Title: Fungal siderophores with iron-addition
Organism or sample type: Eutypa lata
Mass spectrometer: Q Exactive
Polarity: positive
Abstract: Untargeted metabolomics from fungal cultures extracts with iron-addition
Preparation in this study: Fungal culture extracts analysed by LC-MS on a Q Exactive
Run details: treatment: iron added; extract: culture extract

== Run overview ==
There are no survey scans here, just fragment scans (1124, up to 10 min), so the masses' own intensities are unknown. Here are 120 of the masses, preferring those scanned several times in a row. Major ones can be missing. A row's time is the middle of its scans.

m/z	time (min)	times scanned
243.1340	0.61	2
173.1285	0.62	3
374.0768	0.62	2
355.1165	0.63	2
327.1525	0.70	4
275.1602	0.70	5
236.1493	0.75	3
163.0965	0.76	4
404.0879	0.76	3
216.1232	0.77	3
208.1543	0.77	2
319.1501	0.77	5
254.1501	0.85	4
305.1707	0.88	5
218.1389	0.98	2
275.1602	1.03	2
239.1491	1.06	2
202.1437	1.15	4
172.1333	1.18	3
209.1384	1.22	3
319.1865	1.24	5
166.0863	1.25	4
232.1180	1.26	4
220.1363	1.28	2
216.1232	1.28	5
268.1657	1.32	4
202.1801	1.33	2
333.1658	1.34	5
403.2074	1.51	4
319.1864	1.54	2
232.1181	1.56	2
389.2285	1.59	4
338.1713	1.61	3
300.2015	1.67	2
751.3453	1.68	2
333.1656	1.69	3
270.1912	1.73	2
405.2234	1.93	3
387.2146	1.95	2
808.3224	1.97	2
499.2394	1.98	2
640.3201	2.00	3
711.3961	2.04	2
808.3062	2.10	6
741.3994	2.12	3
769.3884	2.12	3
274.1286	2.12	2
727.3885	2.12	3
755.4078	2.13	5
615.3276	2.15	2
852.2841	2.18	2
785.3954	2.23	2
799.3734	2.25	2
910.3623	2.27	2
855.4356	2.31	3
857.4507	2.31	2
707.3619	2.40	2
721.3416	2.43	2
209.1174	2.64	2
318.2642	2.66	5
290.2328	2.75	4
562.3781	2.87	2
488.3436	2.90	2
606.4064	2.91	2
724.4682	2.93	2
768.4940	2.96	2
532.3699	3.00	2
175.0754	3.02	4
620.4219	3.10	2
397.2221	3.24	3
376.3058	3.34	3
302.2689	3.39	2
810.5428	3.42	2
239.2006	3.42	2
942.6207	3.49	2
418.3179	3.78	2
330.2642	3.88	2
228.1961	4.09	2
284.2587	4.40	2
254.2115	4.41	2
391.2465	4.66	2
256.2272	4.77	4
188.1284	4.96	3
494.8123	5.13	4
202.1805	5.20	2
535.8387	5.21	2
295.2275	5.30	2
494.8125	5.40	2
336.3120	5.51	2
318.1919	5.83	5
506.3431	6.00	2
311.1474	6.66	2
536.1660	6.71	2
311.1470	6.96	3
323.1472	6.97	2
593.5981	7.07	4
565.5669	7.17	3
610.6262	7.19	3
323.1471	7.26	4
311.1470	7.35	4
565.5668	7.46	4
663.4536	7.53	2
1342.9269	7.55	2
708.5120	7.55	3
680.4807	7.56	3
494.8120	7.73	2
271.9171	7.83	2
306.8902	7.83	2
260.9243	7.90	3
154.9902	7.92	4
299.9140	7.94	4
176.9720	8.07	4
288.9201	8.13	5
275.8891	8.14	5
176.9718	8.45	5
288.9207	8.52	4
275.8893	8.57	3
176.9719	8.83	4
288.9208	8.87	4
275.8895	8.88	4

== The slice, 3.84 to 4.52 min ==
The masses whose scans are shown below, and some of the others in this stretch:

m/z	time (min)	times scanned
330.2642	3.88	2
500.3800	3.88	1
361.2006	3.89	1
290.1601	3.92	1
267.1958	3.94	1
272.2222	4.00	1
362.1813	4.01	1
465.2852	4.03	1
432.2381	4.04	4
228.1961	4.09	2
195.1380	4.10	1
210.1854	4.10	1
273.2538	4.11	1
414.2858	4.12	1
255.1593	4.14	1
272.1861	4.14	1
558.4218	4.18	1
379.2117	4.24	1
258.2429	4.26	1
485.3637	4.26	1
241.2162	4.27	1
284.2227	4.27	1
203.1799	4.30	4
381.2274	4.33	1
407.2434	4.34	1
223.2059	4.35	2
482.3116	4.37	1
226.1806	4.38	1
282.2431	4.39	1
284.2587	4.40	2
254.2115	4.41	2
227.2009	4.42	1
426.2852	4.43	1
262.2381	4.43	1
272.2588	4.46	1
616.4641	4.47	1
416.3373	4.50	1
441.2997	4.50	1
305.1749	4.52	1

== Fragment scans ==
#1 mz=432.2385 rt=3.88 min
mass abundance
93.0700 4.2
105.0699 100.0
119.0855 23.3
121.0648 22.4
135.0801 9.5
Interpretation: Tentative composition C24H34NO6+.
Peak assignments:
93.0700 C7H9+
105.0699 C8H9+
119.0855 C9H11+
121.0648 C8H9O+
135.0801 C9H11O+

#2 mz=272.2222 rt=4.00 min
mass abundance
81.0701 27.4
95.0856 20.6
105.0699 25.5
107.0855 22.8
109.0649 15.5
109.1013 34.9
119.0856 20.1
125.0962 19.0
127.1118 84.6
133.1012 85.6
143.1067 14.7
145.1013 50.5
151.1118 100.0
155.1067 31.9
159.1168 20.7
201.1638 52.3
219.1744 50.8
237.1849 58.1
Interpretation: Likely formula C15H26O3 ([M+NH4]+, ion C15H30NO3+).
Peak assignments:
81.0701 C6H9+ loss of C9H21NO3
95.0856 C7H11+ loss of C8H19NO3
105.0699 C8H9+
107.0855 C8H11+
109.0649 C7H9O+
109.1013 C8H13+ loss of C7H17NO3
119.0856 C9H11+
125.0962 C8H13O+ loss of C7H17NO2
127.1118 C8H15O+ loss of C7H15NO2
133.1012 C10H13+
143.1067 C8H15O2+ loss of C7H15NO
145.1013 C11H13+
155.1067 C9H15O2+ loss of C6H15NO
159.1168 C12H15+
201.1638 C15H21+
219.1744 C15H23O+ loss of 2 H2O + NH3
237.1849 C15H25O2+ loss of H2O + NH3

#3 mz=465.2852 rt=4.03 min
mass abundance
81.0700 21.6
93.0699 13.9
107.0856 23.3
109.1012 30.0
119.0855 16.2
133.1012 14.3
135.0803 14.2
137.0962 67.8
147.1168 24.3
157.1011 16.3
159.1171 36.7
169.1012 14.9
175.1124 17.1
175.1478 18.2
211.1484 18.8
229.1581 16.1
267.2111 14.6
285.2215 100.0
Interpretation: Likely formula C26H40O7 ([M+H]+, ion C26H41O7+).
Peak assignments:
81.0700 C6H9+
93.0699 C7H9+
107.0856 C8H11+
109.1012 C8H13+
119.0855 C9H11+
133.1012 C10H13+
135.0803 C9H11O+
137.0962 C9H13O+
147.1168 C11H15+
157.1011 C12H13+
159.1171 C12H15+
169.1012 C13H13+
175.1124 C12H15O+
175.1478 C13H19+
211.1484 C16H19+
229.1581 C16H21O+
267.2111 C20H27+ loss of C6H14O7
285.2215 C20H29O+ loss of C6H12O6
Ranked candidates for C26H40O7 [M+H]+:
0.06 CC(=O)OCC=C(CCC1(C)C(C)CCC2(C)C(C)C(=O)C(OC(C)=O)CC12)COC(C)=O
0.04 C=C1CC2OC(C3C(C(C)C)CCC(C)(OC(C)=O)C23)C(C)(OC(C)=O)CCC1OC(C)=O
0.90 something else

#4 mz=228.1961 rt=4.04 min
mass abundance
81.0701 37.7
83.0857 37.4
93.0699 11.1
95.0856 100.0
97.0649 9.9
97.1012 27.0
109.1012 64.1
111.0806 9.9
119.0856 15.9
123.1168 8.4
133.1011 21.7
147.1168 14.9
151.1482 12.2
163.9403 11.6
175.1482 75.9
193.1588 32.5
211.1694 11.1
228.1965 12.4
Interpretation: Composition C13H26NO2+; not identified further. Class: Fatty Acyls.
Peak assignments:
81.0701 C6H9+ loss of C7H17NO2
83.0857 C6H11+ loss of C7H15NO2
93.0699 C7H9+
95.0856 C7H11+ loss of C6H15NO2
97.0649 C6H9O+ loss of C7H17NO
97.1012 C7H13+ loss of C6H13NO2
109.1012 C8H13+ loss of C5H13NO2
111.0806 C7H11O+ loss of C6H15NO
119.0856 C9H11+
123.1168 C9H15+ loss of C4H11NO2
133.1011 C10H13+
147.1168 C11H15+
151.1482 C11H19+ loss of C2H7NO2
175.1482 C13H19+ loss of 2 H2O + NH3
193.1588 C13H21O+ loss of H2O + NH3
211.1694 C13H23O2+ loss of NH3
228.1965 precursor

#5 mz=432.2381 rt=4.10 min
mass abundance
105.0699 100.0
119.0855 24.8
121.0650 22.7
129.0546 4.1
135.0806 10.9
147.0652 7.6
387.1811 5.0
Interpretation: Tentative composition C24H34NO6+.
Peak assignments:
105.0699 C8H9+
119.0855 C9H11+
121.0650 C8H9O+
129.0546 C6H9O3+
135.0806 C9H11O+
147.0652 C6H11O4+
387.1811 C22H27O6+ loss of C2H7N

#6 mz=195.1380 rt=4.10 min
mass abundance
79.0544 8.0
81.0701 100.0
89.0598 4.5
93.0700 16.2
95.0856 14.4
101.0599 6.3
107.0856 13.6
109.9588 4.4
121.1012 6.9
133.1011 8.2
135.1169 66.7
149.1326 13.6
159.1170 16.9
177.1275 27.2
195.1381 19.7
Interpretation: Composition C12H19O2+; not identified further.
Peak assignments:
79.0544 C6H7+ loss of C6H12O2
81.0701 C6H9+ loss of C6H10O2
93.0700 C7H9+ loss of C5H10O2
95.0856 C7H11+ loss of C5H8O2
101.0599 C5H9O2+ loss of C7H10
107.0856 C8H11+ loss of C4H8O2
121.1012 C9H13+ loss of C3H6O2
133.1011 C10H13+ loss of C2H6O2
135.1169 C10H15+ loss of C2H4O2
149.1326 C11H17+ loss of CH2O2
159.1170 C12H15+ loss of 2 H2O
177.1275 C12H17O+ loss of H2O
195.1381 precursor

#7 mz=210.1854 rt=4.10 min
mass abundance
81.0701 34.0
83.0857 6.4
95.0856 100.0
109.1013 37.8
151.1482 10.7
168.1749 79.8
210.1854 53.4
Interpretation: Composition C13H24NO+; not identified further.
Peak assignments:
81.0701 C6H9+ loss of C7H15NO
83.0857 C6H11+ loss of C7H13NO
95.0856 C7H11+ loss of C6H13NO
109.1013 C8H13+ loss of C5H11NO
151.1482 C11H19+ loss of C2H5NO
168.1749 C11H22N+ loss of C2H2O
210.1854 precursor

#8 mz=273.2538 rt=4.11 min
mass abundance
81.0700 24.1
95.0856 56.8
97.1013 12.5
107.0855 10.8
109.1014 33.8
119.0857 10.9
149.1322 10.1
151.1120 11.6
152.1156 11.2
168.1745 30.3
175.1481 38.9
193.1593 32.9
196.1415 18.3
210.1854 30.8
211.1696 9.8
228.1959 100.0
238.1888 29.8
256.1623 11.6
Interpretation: Neutral losses: C2H7N to 228.1959. Small ions: 168.1745 C11H22N+, 109.1014 C8H13+, 97.1013 C7H13+, 95.0856 C7H11+, 81.0700 C6H9+. Formula candidates: C15H33N2O2+, score 0.15.

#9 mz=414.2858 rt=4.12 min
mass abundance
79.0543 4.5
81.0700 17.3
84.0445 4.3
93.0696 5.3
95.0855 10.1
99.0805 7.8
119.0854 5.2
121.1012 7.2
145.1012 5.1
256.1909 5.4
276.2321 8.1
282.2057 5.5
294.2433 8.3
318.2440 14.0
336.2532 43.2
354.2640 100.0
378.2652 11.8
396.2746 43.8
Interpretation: Likely formula C22H39NO6 ([M+H]+, ion C22H40NO6+).
Peak assignments:
79.0543 C6H7+
81.0700 C6H9+
84.0445 C4H6NO+
93.0696 C7H9+
95.0855 C7H11+
99.0805 C6H11O+
119.0854 C9H11+
121.1012 C9H13+
145.1012 C11H13+
256.1909 C14H26NO3+ loss of C8H14O3
276.2321 C18H30NO+ loss of C4H10O5
282.2057 C16H28NO3+ loss of C6H12O3
294.2433 C18H32NO2+ loss of C4H8O4
318.2440 C20H32NO2+
336.2532 C20H34NO3+ loss of C2H6O3
354.2640 C20H36NO4+ loss of C2H4O2
378.2652 C22H36NO4+ loss of 2 H2O
396.2746 C22H38NO5+ loss of H2O

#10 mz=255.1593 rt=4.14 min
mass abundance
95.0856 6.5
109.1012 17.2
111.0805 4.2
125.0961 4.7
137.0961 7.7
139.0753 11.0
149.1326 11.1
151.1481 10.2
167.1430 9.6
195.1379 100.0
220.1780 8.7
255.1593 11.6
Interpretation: Composition C14H23O4+; not identified further.
Peak assignments:
95.0856 C7H11+ loss of C7H12O4
109.1012 C8H13+ loss of C6H10O4
111.0805 C7H11O+ loss of C7H12O3
125.0961 C8H13O+ loss of C6H10O3
137.0961 C9H13O+ loss of C5H10O3
139.0753 C8H11O2+ loss of C6H12O2
149.1326 C11H17+ loss of C3H6O4
151.1481 C11H19+ loss of C3H4O4
167.1430 C11H19O+ loss of C3H4O3
195.1379 C12H19O2+ loss of C2H4O2
255.1593 precursor

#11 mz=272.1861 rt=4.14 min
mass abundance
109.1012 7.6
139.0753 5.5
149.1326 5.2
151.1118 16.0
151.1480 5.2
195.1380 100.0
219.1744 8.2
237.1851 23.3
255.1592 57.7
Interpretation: Composition C14H26NO4+; not identified further.
Peak assignments:
109.1012 C8H13+ loss of C6H13NO4
139.0753 C8H11O2+ loss of C6H15NO2
149.1326 C11H17+ loss of C3H9NO4
151.1118 C10H15O+ loss of C4H11NO3
151.1480 C11H19+ loss of C3H7NO4
195.1380 C12H19O2+ loss of C2H7NO2
255.1592 C14H23O4+ loss of NH3

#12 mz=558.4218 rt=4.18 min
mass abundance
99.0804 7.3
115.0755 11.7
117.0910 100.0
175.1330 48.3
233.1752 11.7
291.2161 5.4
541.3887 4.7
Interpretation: [M+NH4]+ of C27H56O10; best candidate, uncertain: PPG (9), CC(O)COC(C)COC(C)COC(C)COC(C)COC(C)COC(C)COC(C)COC(C)CO. Class: Organooxygen compounds.
Peak assignments:
99.0804 C6H11O+
115.0755 C6H11O2+
117.0910 C6H13O2+
175.1330 C9H19O3+
233.1752 C12H25O4+
291.2161 C15H31O5+
Ranked candidates for C27H56O10 [M+NH4]+:
0.67 PPG (9), CC(O)COC(C)COC(C)COC(C)COC(C)COC(C)COC(C)COC(C)COC(C)CO
0.33 something else

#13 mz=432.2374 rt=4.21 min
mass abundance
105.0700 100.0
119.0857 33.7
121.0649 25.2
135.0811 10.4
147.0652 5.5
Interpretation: Tentative composition C24H34NO6+.
Peak assignments:
105.0700 C8H9+
119.0857 C9H11+
121.0649 C8H9O+
135.0811 C9H11O+
147.0652 C6H11O4+

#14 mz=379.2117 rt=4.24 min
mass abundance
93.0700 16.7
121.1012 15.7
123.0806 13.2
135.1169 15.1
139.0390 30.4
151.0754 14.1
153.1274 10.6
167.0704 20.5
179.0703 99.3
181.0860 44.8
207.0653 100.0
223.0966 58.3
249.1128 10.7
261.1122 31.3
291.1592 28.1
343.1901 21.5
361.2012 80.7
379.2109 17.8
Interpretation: Composition C21H31O6+; not identified further.
Peak assignments:
93.0700 C7H9+
121.1012 C9H13+
123.0806 C8H11O+
135.1169 C10H15+
139.0390 C7H7O3+
151.0754 C9H11O2+
153.1274 C10H17O+
167.0704 C9H11O3+
179.0703 C10H11O3+
181.0860 C10H13O3+ loss of C11H18O3
207.0653 C11H11O4+ loss of C10H20O2
223.0966 C12H15O4+ loss of C9H16O2
249.1128 C14H17O4+ loss of C7H14O2
261.1122 C15H17O4+ loss of C6H14O2
291.1592 C17H23O4+ loss of C4H8O2
343.1901 C21H27O4+ loss of 2 H2O
361.2012 C21H29O5+ loss of H2O
379.2109 precursor

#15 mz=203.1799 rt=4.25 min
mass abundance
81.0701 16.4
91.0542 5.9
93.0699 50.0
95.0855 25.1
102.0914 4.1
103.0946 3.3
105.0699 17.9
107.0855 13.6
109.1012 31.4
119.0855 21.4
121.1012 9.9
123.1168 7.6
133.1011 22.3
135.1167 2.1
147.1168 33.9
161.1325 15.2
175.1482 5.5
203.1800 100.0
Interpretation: Composition C15H23+; not identified further.
Peak assignments:
81.0701 C6H9+ loss of C9H14
91.0542 C7H7+ loss of C8H16
93.0699 C7H9+ loss of C8H14
95.0855 C7H11+ loss of C8H12
105.0699 C8H9+ loss of C7H14
107.0855 C8H11+ loss of C7H12
109.1012 C8H13+ loss of C7H10
119.0855 C9H11+ loss of C6H12
121.1012 C9H13+ loss of C6H10
123.1168 C9H15+ loss of C6H8
133.1011 C10H13+ loss of C5H10
135.1167 C10H15+ loss of C5H8
147.1168 C11H15+ loss of C4H8
161.1325 C12H17+ loss of C3H6
175.1482 C13H19+ loss of C2H4
203.1800 precursor

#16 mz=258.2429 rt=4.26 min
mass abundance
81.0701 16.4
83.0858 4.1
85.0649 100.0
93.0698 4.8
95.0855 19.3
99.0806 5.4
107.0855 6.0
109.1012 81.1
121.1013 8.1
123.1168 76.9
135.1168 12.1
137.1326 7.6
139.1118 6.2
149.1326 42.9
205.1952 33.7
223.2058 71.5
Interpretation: Likely formula C15H28O2 ([M+NH4]+, ion C15H32NO2+).
Peak assignments:
81.0701 C6H9+
83.0858 C6H11+ loss of C9H21NO2
85.0649 C5H9O+ loss of C10H23NO
93.0698 C7H9+
95.0855 C7H11+
99.0806 C6H11O+ loss of C9H21NO
107.0855 C8H11+
109.1012 C8H13+
121.1013 C9H13+
123.1168 C9H15+
135.1168 C10H15+
137.1326 C10H17+
139.1118 C9H15O+
205.1952 C15H25+ loss of 2 H2O + NH3
223.2058 C15H27O+ loss of H2O + NH3

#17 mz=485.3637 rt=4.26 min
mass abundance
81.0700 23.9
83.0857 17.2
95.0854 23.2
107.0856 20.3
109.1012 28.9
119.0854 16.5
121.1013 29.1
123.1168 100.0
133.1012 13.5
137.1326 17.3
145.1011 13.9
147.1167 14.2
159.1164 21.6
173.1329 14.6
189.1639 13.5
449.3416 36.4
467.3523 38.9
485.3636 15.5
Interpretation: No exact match. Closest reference: Protopanaxatriol, CC(C)=CCCC(C)(O)C1CCC2(C)C1C(O)CC1C3(C)CCC(O)C(C)(C)C3C(O)CC12C ([M+H-2H2O]+ 441.3727), shifted by +43.9898 (+CO2). Ion formula C31H49O4+. The link is tentative.
Peak assignments:
81.0700 C6H9+
83.0857 C6H11+
95.0854 C7H11+
107.0856 C8H11+
109.1012 C8H13+
119.0854 C9H11+
121.1013 C9H13+
123.1168 C9H15+
133.1012 C10H13+
137.1326 C10H17+
145.1011 C11H13+
147.1167 C11H15+
159.1164 C12H15+
173.1329 C13H17+
189.1639 C14H21+
449.3416 C31H45O2+ loss of 2 H2O
467.3523 C31H47O3+ loss of H2O
485.3636 precursor

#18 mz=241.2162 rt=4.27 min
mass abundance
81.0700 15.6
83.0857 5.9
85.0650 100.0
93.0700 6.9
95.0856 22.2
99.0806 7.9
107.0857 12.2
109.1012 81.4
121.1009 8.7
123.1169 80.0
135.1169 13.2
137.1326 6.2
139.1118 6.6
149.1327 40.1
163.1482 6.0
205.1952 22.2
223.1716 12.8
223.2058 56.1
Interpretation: Appears at about the same time as scan 16, and together they fit one molecule, C15H28O2, as [M+NH4]+ there and [M+H]+ here. So this ion is probably C15H29O2+.
Peak assignments:
81.0700 C6H9+ loss of C9H20O2
83.0857 C6H11+ loss of C9H18O2
85.0650 C5H9O+ loss of C10H20O
93.0700 C7H9+
95.0856 C7H11+ loss of C8H18O2
99.0806 C6H11O+ loss of C9H18O
107.0857 C8H11+
109.1012 C8H13+ loss of C7H16O2
121.1009 C9H13+
123.1169 C9H15+ loss of C6H14O2
137.1326 C10H17+ loss of C5H12O2
139.1118 C9H15O+ loss of C6H14O
163.1482 C12H19+
205.1952 C15H25+ loss of 2 H2O
223.2058 C15H27O+ loss of H2O

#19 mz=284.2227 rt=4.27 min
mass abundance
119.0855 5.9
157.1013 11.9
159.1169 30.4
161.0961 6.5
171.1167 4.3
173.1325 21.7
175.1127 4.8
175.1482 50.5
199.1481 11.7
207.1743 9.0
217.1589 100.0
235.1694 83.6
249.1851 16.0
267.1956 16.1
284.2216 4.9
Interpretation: Likely formula C16H26O3 ([M+NH4]+, ion C16H30NO3+).
Peak assignments:
119.0855 C9H11+
171.1167 C13H15+
173.1325 C13H17+
175.1482 C13H19+
199.1481 C15H19+
207.1743 C14H23O+ loss of C2H7NO2
217.1589 C15H21O+
235.1694 C15H23O2+
249.1851 C16H25O2+ loss of H2O + NH3
267.1956 C16H27O3+ loss of NH3
284.2216 precursor

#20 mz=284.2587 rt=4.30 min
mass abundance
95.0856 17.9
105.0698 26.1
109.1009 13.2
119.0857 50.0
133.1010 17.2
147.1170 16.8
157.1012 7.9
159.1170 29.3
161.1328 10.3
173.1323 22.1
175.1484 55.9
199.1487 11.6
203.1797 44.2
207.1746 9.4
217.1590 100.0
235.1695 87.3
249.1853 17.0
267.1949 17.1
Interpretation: Tentative composition C17H34NO2+. Some main peaks are unassigned, so the spectrum may be mixed.

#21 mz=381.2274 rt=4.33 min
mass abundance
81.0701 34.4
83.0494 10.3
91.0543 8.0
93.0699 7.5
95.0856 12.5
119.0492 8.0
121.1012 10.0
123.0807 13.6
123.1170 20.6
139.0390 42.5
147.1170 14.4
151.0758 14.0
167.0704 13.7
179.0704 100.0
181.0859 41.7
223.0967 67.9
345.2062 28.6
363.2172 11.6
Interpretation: Composition C21H33O6+; not identified further.
Peak assignments:
81.0701 C6H9+
83.0494 C5H7O+
91.0543 C7H7+
93.0699 C7H9+
95.0856 C7H11+
119.0492 C8H7O+
121.1012 C9H13+
123.0807 C8H11O+
123.1170 C9H15+
139.0390 C7H7O3+
147.1170 C11H15+
151.0758 C9H11O2+
167.0704 C9H11O3+
179.0704 C10H11O3+
181.0859 C10H13O3+
223.0967 C12H15O4+ loss of C9H18O2
345.2062 C21H29O4+ loss of 2 H2O
363.2172 C21H31O5+ loss of H2O

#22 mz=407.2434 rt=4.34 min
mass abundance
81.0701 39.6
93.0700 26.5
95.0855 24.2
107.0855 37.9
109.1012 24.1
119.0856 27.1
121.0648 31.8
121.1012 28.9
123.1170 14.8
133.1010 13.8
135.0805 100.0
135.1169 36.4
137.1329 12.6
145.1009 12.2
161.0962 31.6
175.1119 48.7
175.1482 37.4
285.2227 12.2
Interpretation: Tentative composition C23H35O6+.
Peak assignments:
81.0701 C6H9+
93.0700 C7H9+
95.0855 C7H11+
107.0855 C8H11+
109.1012 C8H13+
119.0856 C9H11+
121.0648 C8H9O+
121.1012 C9H13+
123.1170 C9H15+
133.1010 C10H13+
135.0805 C9H11O+
135.1169 C10H15+
137.1329 C10H17+
145.1009 C11H13+
161.0962 C11H13O+
175.1119 C12H15O+
175.1482 C13H19+

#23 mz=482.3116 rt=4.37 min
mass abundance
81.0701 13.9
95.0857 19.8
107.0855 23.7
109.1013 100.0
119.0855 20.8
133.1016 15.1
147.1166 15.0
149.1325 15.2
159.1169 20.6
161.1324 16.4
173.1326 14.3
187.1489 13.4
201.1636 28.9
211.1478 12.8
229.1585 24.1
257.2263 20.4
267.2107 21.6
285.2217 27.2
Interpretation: Likely formula C26H40O7 ([M+NH4]+, ion C26H44NO7+).
Peak assignments:
81.0701 C6H9+
95.0857 C7H11+
107.0855 C8H11+
109.1013 C8H13+
119.0855 C9H11+
133.1016 C10H13+
147.1166 C11H15+
149.1325 C11H17+
159.1169 C12H15+
161.1324 C12H17+
173.1326 C13H17+
187.1489 C14H19+
201.1636 C15H21+
211.1478 C16H19+
229.1585 C16H21O+
257.2263 C19H29+
285.2217 C20H29O+ loss of C6H15NO6

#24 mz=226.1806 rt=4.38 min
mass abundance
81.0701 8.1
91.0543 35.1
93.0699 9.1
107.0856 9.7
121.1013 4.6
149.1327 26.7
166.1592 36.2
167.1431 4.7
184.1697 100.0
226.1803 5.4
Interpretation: Composition C13H24NO2+; not identified further.
Peak assignments:
81.0701 C6H9+ loss of C7H15NO2
91.0543 C7H7+
93.0699 C7H9+ loss of C6H15NO2
107.0856 C8H11+ loss of C5H13NO2
121.1013 C9H13+ loss of C4H11NO2
149.1327 C11H17+ loss of C2H7NO2
166.1592 C11H20N+ loss of C2H4O2
167.1431 C11H19O+ loss of C2H5NO
184.1697 C11H22NO+ loss of C2H2O
226.1803 precursor

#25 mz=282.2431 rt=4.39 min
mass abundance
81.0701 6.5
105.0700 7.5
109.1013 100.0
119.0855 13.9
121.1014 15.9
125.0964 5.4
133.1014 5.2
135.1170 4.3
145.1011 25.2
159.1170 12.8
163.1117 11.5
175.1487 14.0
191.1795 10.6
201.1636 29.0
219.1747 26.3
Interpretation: Composition C17H32NO2+; not identified further.
Peak assignments:
81.0701 C6H9+
105.0700 C8H9+
109.1013 C8H13+ loss of C9H19NO2
119.0855 C9H11+
121.1014 C9H13+ loss of C8H19NO2
125.0964 C8H13O+ loss of C9H19NO
133.1014 C10H13+
135.1170 C10H15+ loss of C7H17NO2
145.1011 C11H13+
191.1795 C14H23+ loss of C3H9NO2
201.1636 C15H21+
219.1747 C15H23O+

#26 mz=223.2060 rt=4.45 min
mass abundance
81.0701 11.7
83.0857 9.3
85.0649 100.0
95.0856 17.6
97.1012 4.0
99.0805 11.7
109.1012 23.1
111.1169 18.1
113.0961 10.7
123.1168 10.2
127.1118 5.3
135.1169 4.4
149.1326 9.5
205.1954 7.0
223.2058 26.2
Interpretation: Composition C15H27O+; not identified further.
Peak assignments:
81.0701 C6H9+ loss of C9H18O
83.0857 C6H11+ loss of C9H16O
85.0649 C5H9O+ loss of C10H18
95.0856 C7H11+ loss of C8H16O
97.1012 C7H13+ loss of C8H14O
99.0805 C6H11O+ loss of C9H16
109.1012 C8H13+ loss of C7H14O
111.1169 C8H15+ loss of C7H12O
113.0961 C7H13O+ loss of C8H14
123.1168 C9H15+ loss of C6H12O
127.1118 C8H15O+ loss of C7H12
135.1169 C10H15+ loss of C5H12O
149.1326 C11H17+ loss of C4H10O
205.1954 C15H25+ loss of H2O
223.2058 precursor

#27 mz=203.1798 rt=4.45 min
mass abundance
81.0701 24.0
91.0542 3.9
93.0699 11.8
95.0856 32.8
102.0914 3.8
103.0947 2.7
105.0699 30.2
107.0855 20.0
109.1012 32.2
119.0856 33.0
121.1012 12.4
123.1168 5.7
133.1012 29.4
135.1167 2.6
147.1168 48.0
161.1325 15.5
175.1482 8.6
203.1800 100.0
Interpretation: Composition C15H23+; not identified further.
Peak assignments:
81.0701 C6H9+ loss of C9H14
91.0542 C7H7+ loss of C8H16
93.0699 C7H9+ loss of C8H14
95.0856 C7H11+ loss of C8H12
105.0699 C8H9+ loss of C7H14
107.0855 C8H11+ loss of C7H12
109.1012 C8H13+ loss of C7H10
119.0856 C9H11+ loss of C6H12
121.1012 C9H13+ loss of C6H10
123.1168 C9H15+ loss of C6H8
133.1012 C10H13+ loss of C5H10
135.1167 C10H15+ loss of C5H8
147.1168 C11H15+ loss of C4H8
161.1325 C12H17+ loss of C3H6
175.1482 C13H19+ loss of C2H4
203.1800 precursor

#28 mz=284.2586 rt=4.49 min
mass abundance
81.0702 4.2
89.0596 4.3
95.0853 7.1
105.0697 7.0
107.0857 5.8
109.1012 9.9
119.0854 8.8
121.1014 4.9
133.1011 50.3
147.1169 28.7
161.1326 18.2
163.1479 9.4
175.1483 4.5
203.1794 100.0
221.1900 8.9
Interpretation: Likely formula C17H30O2 ([M+NH4]+, ion C17H34NO2+). Class: Prenol lipids.
Peak assignments:
81.0702 C6H9+
95.0853 C7H11+ loss of C10H23NO2
105.0697 C8H9+
107.0857 C8H11+
109.1012 C8H13+ loss of C9H21NO2
119.0854 C9H11+
121.1014 C9H13+
133.1011 C10H13+
147.1169 C11H15+
203.1794 C15H23+
221.1900 C15H25O+
Ranked candidates for C17H30O2 [M+NH4]+:
0.07 CCOC1(C)CCC2C1C=C(C(C)C)CCC2(C)O
0.06 CCOC1(C)CCC2C1C1C(CCC2(C)O)C1(C)C
0.87 something else

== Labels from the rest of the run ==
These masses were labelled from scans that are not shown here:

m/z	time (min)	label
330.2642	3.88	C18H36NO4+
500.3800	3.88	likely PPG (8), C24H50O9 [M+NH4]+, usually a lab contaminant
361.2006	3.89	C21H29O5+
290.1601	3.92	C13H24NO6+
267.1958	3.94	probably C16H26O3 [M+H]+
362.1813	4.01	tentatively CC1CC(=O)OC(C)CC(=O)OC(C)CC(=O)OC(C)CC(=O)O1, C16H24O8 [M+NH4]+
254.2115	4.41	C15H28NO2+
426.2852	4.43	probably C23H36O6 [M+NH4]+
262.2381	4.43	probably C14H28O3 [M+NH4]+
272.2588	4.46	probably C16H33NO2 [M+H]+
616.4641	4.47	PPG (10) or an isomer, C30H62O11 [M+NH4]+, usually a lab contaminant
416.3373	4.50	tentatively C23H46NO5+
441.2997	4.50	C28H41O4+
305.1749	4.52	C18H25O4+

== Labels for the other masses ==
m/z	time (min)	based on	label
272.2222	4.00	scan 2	probably C15H26O3 [M+NH4]+
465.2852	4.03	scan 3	probably C26H40O7 [M+H]+
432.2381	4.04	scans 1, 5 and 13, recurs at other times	tentatively C24H34NO6+ (perhaps background, or a peak's tail)
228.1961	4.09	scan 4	C13H26NO2+
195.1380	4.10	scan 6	C12H19O2+
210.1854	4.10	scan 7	C13H24NO+
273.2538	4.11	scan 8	not assigned
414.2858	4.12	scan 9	probably C22H39NO6 [M+H]+
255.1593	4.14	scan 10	C14H23O4+
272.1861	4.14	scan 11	C14H26NO4+
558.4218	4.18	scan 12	tentatively PPG (9), C27H56O10 [M+NH4]+, usually a lab contaminant
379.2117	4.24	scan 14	C21H31O6+
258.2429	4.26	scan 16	probably C15H28O2 [M+NH4]+
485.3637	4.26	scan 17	C31H49O4+
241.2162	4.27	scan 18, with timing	probably [M+H]+ of the molecule that gives 258.2429 (C15H28O2)
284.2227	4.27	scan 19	probably C16H26O3 [M+NH4]+
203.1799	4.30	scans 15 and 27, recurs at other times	C15H23+ (perhaps background, or a peak's tail)
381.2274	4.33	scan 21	C21H33O6+
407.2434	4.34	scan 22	tentatively C23H35O6+
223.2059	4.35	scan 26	C15H27O+
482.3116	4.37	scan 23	probably C26H40O7 [M+NH4]+
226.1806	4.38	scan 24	C13H24NO2+
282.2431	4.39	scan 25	C17H32NO2+
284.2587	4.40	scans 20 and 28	probably C17H30O2 [M+NH4]+
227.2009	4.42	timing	probably [M+H-H2O]+ of the molecule that gives 262.2381 (C14H28O3)

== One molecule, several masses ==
- At 4.26 min, 2 masses probably come from one molecule, C15H28O2: 258.2429 [M+NH4]+ and 241.2162 [M+H]+.
- At 4.43 min, 2 masses probably come from one molecule, C14H28O3: 262.2381 [M+NH4]+ and 227.2009 [M+H-H2O]+.